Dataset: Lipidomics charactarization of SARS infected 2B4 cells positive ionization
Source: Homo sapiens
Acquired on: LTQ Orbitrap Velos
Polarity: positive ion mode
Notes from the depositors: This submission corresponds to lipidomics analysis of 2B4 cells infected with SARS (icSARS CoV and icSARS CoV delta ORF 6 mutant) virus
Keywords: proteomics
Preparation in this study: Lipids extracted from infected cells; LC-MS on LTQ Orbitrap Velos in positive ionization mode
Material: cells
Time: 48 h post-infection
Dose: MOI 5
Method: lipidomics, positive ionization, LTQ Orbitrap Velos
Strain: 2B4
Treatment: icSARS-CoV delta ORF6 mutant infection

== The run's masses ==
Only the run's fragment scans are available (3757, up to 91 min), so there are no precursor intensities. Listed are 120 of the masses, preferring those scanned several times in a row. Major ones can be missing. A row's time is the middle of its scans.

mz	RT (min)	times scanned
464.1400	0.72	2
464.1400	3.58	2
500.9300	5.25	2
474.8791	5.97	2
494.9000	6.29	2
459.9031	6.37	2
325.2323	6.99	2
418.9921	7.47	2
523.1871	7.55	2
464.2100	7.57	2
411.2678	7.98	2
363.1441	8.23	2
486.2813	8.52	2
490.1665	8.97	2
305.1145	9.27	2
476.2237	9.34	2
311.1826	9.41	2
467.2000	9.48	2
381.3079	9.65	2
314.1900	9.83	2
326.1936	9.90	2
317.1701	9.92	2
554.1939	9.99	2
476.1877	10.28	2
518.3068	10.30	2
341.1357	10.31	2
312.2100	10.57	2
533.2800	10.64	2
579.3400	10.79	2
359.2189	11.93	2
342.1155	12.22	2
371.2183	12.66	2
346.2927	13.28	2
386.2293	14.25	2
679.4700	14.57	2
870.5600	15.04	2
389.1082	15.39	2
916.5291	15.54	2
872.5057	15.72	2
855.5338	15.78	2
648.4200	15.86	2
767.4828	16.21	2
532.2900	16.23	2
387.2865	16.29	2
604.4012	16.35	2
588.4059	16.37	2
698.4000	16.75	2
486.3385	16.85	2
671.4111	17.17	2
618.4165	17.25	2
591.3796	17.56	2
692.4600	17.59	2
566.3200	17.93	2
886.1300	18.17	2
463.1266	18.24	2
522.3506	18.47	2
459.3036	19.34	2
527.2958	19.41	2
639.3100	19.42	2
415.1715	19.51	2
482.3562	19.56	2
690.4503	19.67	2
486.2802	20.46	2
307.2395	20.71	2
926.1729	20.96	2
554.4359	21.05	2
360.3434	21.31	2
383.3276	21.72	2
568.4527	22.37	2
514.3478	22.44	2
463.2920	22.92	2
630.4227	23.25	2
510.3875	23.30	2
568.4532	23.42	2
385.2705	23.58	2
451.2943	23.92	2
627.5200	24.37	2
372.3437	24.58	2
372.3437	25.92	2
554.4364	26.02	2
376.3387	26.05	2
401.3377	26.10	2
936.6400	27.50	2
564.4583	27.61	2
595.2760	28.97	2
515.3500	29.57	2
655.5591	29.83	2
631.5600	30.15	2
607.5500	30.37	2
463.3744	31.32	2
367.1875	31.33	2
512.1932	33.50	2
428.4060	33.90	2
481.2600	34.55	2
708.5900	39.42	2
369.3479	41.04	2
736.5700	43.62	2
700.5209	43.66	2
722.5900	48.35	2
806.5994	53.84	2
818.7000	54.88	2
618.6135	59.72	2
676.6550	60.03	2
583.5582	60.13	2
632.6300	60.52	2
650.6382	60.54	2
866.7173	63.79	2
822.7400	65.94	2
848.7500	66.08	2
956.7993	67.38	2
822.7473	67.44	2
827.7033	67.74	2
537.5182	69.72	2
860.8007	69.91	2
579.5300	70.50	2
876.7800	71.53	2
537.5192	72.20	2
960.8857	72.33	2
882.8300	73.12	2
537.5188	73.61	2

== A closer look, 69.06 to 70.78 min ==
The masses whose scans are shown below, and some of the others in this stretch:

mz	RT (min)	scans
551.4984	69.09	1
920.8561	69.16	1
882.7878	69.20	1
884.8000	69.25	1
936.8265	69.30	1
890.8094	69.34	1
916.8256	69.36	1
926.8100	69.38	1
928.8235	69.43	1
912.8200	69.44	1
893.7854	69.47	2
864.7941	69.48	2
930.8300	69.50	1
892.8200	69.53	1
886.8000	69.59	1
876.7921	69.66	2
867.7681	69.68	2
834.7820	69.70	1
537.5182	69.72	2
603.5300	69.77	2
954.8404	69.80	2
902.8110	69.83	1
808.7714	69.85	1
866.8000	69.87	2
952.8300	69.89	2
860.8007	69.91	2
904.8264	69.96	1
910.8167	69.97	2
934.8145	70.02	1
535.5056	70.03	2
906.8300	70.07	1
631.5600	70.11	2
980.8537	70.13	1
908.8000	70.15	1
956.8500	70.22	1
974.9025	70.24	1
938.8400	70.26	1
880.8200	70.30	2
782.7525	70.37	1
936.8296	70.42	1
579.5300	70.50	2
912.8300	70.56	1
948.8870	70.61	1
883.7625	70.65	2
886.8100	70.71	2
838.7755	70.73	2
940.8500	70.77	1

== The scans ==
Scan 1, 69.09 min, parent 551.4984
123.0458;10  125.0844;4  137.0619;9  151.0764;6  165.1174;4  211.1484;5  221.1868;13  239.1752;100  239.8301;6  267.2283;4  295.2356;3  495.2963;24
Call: The ion is C35H67O4+. A better scan would help confirm this.

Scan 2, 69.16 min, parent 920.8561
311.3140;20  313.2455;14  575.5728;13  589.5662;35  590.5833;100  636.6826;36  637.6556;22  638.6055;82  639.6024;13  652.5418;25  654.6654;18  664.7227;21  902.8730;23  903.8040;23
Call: The ion is C58H114NO6+.

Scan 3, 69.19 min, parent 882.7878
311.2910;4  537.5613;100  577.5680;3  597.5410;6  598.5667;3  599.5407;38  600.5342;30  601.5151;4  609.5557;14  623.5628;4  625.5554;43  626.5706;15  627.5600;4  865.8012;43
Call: Tentative composition C57H104NO5+. A better scan would help confirm this.

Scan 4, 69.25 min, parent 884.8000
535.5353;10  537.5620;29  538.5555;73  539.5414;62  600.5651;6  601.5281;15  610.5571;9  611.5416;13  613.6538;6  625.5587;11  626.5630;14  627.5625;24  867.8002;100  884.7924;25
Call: Tentative composition C57H106NO5+. This ion alone may not settle the call.

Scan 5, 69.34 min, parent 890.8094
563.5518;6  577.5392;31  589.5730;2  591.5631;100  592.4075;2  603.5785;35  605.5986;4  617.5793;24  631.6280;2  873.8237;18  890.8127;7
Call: Tentative composition C56H108NO6+.

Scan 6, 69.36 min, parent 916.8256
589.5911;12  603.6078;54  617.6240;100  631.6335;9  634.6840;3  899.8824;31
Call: The ion is C58H110NO6+. A better scan would help confirm this.

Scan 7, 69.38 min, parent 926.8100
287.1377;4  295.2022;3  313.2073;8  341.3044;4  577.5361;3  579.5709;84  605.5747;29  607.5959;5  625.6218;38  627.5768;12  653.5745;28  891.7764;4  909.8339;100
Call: Tentative composition C59H108NO6+.

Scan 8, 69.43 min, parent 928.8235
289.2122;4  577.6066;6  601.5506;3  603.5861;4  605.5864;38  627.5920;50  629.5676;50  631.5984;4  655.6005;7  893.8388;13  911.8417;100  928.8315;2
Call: The ion is C59H110NO6+. Confidence 0.98. Likely class: Glycerolipids. A better scan would help confirm this.
Fragment ions:
928.8315 C59H110NO6+ precursor
631.5984 C42H79O3+
629.5676 C38H77O6+
627.5920 C42H77NO2+•
605.5864 C43H75N+•

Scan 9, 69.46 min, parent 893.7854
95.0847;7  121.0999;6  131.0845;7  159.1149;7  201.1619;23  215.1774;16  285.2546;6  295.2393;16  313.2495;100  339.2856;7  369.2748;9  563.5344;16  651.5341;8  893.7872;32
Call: Small ions: 159.1149 C12H15+, 131.0845 C10H11+, 121.0999 C9H13+, 95.0847 C7H11+. No formula scored well. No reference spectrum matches.

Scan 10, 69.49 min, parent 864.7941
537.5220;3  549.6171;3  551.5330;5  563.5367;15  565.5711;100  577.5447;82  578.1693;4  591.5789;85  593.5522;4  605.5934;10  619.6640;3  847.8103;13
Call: Tentative composition C54H106NO6+.

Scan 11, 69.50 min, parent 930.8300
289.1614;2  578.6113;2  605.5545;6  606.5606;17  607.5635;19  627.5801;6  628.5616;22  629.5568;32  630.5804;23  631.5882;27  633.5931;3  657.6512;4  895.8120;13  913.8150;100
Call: Tentative composition C59H110NO6+. The selected precursor is its M+2 isotope peak.

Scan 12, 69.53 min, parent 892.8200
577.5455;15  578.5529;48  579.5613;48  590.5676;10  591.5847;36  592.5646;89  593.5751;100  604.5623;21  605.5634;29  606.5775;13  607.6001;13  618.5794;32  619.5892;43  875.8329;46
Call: Tentative composition C56H110NO6+. A better scan would help confirm this.

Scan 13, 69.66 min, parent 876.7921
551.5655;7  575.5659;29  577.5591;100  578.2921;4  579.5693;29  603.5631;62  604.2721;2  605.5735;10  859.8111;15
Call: The ion is C55H106NO6+. A better scan would help confirm this.

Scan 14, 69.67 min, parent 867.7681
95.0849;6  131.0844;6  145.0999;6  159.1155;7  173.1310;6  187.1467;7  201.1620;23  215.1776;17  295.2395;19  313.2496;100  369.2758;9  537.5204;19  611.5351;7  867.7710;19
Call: Tentative composition C57H103O5+. A better scan would help confirm this. Confidence 0.71.
Fragment ions:
867.7710 C57H103O5+ precursor
611.5351 C41H71O3+
537.5204 C35H69O3+
369.2758 C25H37O2+
313.2496 C22H33O+
295.2395 C22H31+
215.1776 C16H23+
201.1620 C15H21+
187.1467 C14H19+
173.1310 C13H17+
159.1155 C12H15+
145.0999 C11H13+
131.0844 C10H11+
95.0849 C7H11+

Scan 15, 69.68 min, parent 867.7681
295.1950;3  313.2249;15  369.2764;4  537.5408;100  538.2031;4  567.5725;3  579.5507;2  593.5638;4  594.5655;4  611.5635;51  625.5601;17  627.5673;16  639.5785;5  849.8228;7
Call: Tentative composition C57H103O5+. A better scan would help confirm this.

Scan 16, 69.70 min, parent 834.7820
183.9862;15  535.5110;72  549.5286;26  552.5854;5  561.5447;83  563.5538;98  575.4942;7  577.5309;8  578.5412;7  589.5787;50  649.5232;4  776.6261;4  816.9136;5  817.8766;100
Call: Tentative composition C53H104NO5+.

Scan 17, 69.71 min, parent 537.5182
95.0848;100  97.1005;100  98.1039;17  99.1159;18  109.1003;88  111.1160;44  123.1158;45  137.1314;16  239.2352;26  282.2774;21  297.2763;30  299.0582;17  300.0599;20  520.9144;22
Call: Small ions: 137.1314 C10H17+, 123.1158 C9H15+, 111.1160 C8H15+, 109.1003 C8H13+, 99.1159 C7H15+, 97.1005 C7H13+, 95.0848 C7H11+. Candidate ion formulas, none certain: C35H69O3+, score 0.36. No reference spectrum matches.

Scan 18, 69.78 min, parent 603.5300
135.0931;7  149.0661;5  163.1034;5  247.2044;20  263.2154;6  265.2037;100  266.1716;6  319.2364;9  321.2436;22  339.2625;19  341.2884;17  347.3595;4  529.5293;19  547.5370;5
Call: Tentative composition C39H71O4+.

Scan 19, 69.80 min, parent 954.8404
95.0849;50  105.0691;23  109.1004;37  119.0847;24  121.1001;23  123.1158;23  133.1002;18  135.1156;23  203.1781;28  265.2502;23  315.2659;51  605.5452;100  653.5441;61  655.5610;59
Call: triacylglycerol; TG 58:5; C61H108O6; [M+NH4]+.
Fragment ions:
655.5610 C43H75O4+
653.5441 C43H73O4+
605.5452 C39H73O4+
315.2659 C22H35O+
265.2502 C18H33O+
203.1781 C15H23+
135.1156 C10H15+
133.1002 C10H13+
123.1158 C9H15+
121.1001 C9H13+
119.0847 C9H11+
109.1004 C8H13+
105.0691 C8H9+
95.0849 C7H11+

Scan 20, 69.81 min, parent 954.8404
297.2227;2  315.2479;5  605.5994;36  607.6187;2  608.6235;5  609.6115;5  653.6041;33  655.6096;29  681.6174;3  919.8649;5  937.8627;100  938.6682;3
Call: Tentative composition C61H112NO6+. A better scan would help confirm this. Much of the strong signal is not assigned to this ion.

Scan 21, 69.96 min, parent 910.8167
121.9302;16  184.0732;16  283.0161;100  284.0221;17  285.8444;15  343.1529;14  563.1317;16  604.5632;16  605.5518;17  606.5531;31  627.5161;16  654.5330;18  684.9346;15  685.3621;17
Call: Tentative composition C59H108NO5+. A better scan would help confirm this.

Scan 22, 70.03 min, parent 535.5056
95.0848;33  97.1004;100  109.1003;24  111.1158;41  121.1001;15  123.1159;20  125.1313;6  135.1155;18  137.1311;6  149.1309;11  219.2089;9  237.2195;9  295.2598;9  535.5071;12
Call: Tentative composition C35H67O3+. Confidence 0.58.
Fragment ions:
535.5071 C35H67O3+ precursor
295.2598 C19H35O2+
237.2195 C16H29O+
219.2089 C16H27+
149.1309 C11H17+
137.1311 C10H17+
135.1155 C10H15+
125.1313 C9H17+
123.1159 C9H15+
121.1001 C9H13+
111.1158 C8H15+
109.1003 C8H13+
97.1004 C7H13+
95.0848 C7H11+

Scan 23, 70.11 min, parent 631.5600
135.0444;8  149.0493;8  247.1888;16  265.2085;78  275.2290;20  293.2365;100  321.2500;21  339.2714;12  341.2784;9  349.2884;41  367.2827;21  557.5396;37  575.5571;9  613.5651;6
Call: The ion is C41H75O4+. A better scan would help confirm this.

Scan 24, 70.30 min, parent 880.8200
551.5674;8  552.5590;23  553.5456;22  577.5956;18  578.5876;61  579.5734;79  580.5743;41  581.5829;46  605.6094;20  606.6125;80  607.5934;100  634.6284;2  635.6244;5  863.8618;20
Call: Tentative composition C55H108NO6+. The selected precursor is its M+2 isotope peak.

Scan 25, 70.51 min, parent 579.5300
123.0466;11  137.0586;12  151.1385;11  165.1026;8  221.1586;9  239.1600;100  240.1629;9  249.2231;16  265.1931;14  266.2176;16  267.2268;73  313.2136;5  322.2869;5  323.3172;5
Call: The ion is C37H71O4+. A better scan would help confirm this.

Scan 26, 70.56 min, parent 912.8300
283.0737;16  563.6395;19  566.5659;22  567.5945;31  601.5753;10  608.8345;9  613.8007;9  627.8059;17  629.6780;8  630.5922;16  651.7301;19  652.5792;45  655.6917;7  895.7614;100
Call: Tentative composition C59H110NO5+. A better scan would help confirm this.

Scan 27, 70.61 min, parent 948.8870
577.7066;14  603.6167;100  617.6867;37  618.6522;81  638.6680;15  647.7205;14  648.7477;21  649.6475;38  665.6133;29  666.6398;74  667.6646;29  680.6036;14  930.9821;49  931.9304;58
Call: The ion is C60H118NO6+.

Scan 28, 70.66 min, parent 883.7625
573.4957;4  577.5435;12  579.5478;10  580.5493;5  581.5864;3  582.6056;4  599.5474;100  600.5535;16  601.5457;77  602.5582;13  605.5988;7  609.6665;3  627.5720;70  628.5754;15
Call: The ion is C55H104NaO6+. A better scan would help confirm this.

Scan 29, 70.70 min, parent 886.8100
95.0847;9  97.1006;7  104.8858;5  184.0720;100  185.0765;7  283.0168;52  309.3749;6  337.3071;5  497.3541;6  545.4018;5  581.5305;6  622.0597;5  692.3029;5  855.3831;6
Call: Small ions: 97.1006 C7H13+, 95.0847 C7H11+. No formula scored well. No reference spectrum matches.

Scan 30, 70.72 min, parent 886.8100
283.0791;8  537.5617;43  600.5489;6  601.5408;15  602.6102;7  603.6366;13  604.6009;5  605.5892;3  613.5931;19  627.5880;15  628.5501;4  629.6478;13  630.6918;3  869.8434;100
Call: Tentative composition C57H108NO5+. A better scan would help confirm this.

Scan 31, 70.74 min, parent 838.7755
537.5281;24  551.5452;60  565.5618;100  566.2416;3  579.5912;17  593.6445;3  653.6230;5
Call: Tentative composition C52H104NO6+. A better scan would help confirm this.

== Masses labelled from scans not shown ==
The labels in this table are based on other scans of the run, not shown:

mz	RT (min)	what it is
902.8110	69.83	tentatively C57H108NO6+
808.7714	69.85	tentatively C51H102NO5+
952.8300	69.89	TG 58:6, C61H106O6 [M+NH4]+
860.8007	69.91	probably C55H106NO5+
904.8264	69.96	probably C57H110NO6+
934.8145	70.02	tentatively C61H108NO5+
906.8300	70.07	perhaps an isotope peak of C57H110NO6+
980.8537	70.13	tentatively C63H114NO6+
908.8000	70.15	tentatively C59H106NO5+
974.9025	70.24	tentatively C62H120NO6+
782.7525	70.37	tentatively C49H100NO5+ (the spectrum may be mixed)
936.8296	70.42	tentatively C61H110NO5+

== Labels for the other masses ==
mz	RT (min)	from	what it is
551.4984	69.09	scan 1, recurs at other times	probably C35H67O4+ (perhaps background, or a peak's tail)
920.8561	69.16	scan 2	probably C58H114NO6+
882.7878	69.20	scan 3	tentatively C57H104NO5+
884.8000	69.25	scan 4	tentatively C57H106NO5+
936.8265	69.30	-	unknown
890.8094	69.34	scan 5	tentatively C56H108NO6+
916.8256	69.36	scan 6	probably C58H110NO6+
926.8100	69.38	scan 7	tentatively C59H108NO6+
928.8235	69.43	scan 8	probably C59H110NO6+
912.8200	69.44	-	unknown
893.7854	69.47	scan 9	unknown
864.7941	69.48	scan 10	tentatively C54H106NO6+
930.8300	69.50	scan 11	perhaps an isotope peak of C59H110NO6+
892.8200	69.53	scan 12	tentatively C56H110NO6+
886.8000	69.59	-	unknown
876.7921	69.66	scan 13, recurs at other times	probably C55H106NO6+ (perhaps background, or a peak's tail)
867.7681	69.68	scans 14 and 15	tentatively C57H103O5+
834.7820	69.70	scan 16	tentatively C53H104NO5+
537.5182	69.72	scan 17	unknown
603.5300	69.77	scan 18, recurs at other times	tentatively C39H71O4+ (perhaps background, or a peak's tail)
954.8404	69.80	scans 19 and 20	TG 58:5, C61H108O6 [M+NH4]+
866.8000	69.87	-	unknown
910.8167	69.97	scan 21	tentatively C59H108NO5+
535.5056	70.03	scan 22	tentatively C35H67O3+
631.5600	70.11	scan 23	probably C41H75O4+
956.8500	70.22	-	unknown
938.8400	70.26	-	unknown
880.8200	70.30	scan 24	perhaps an isotope peak of C55H108NO6+
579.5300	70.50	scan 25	probably C37H71O4+
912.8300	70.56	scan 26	tentatively C59H110NO5+
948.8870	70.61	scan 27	probably C60H118NO6+
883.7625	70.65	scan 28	probably C55H104NaO6+
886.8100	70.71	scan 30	tentatively C57H108NO5+
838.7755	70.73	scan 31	tentatively C52H104NO6+
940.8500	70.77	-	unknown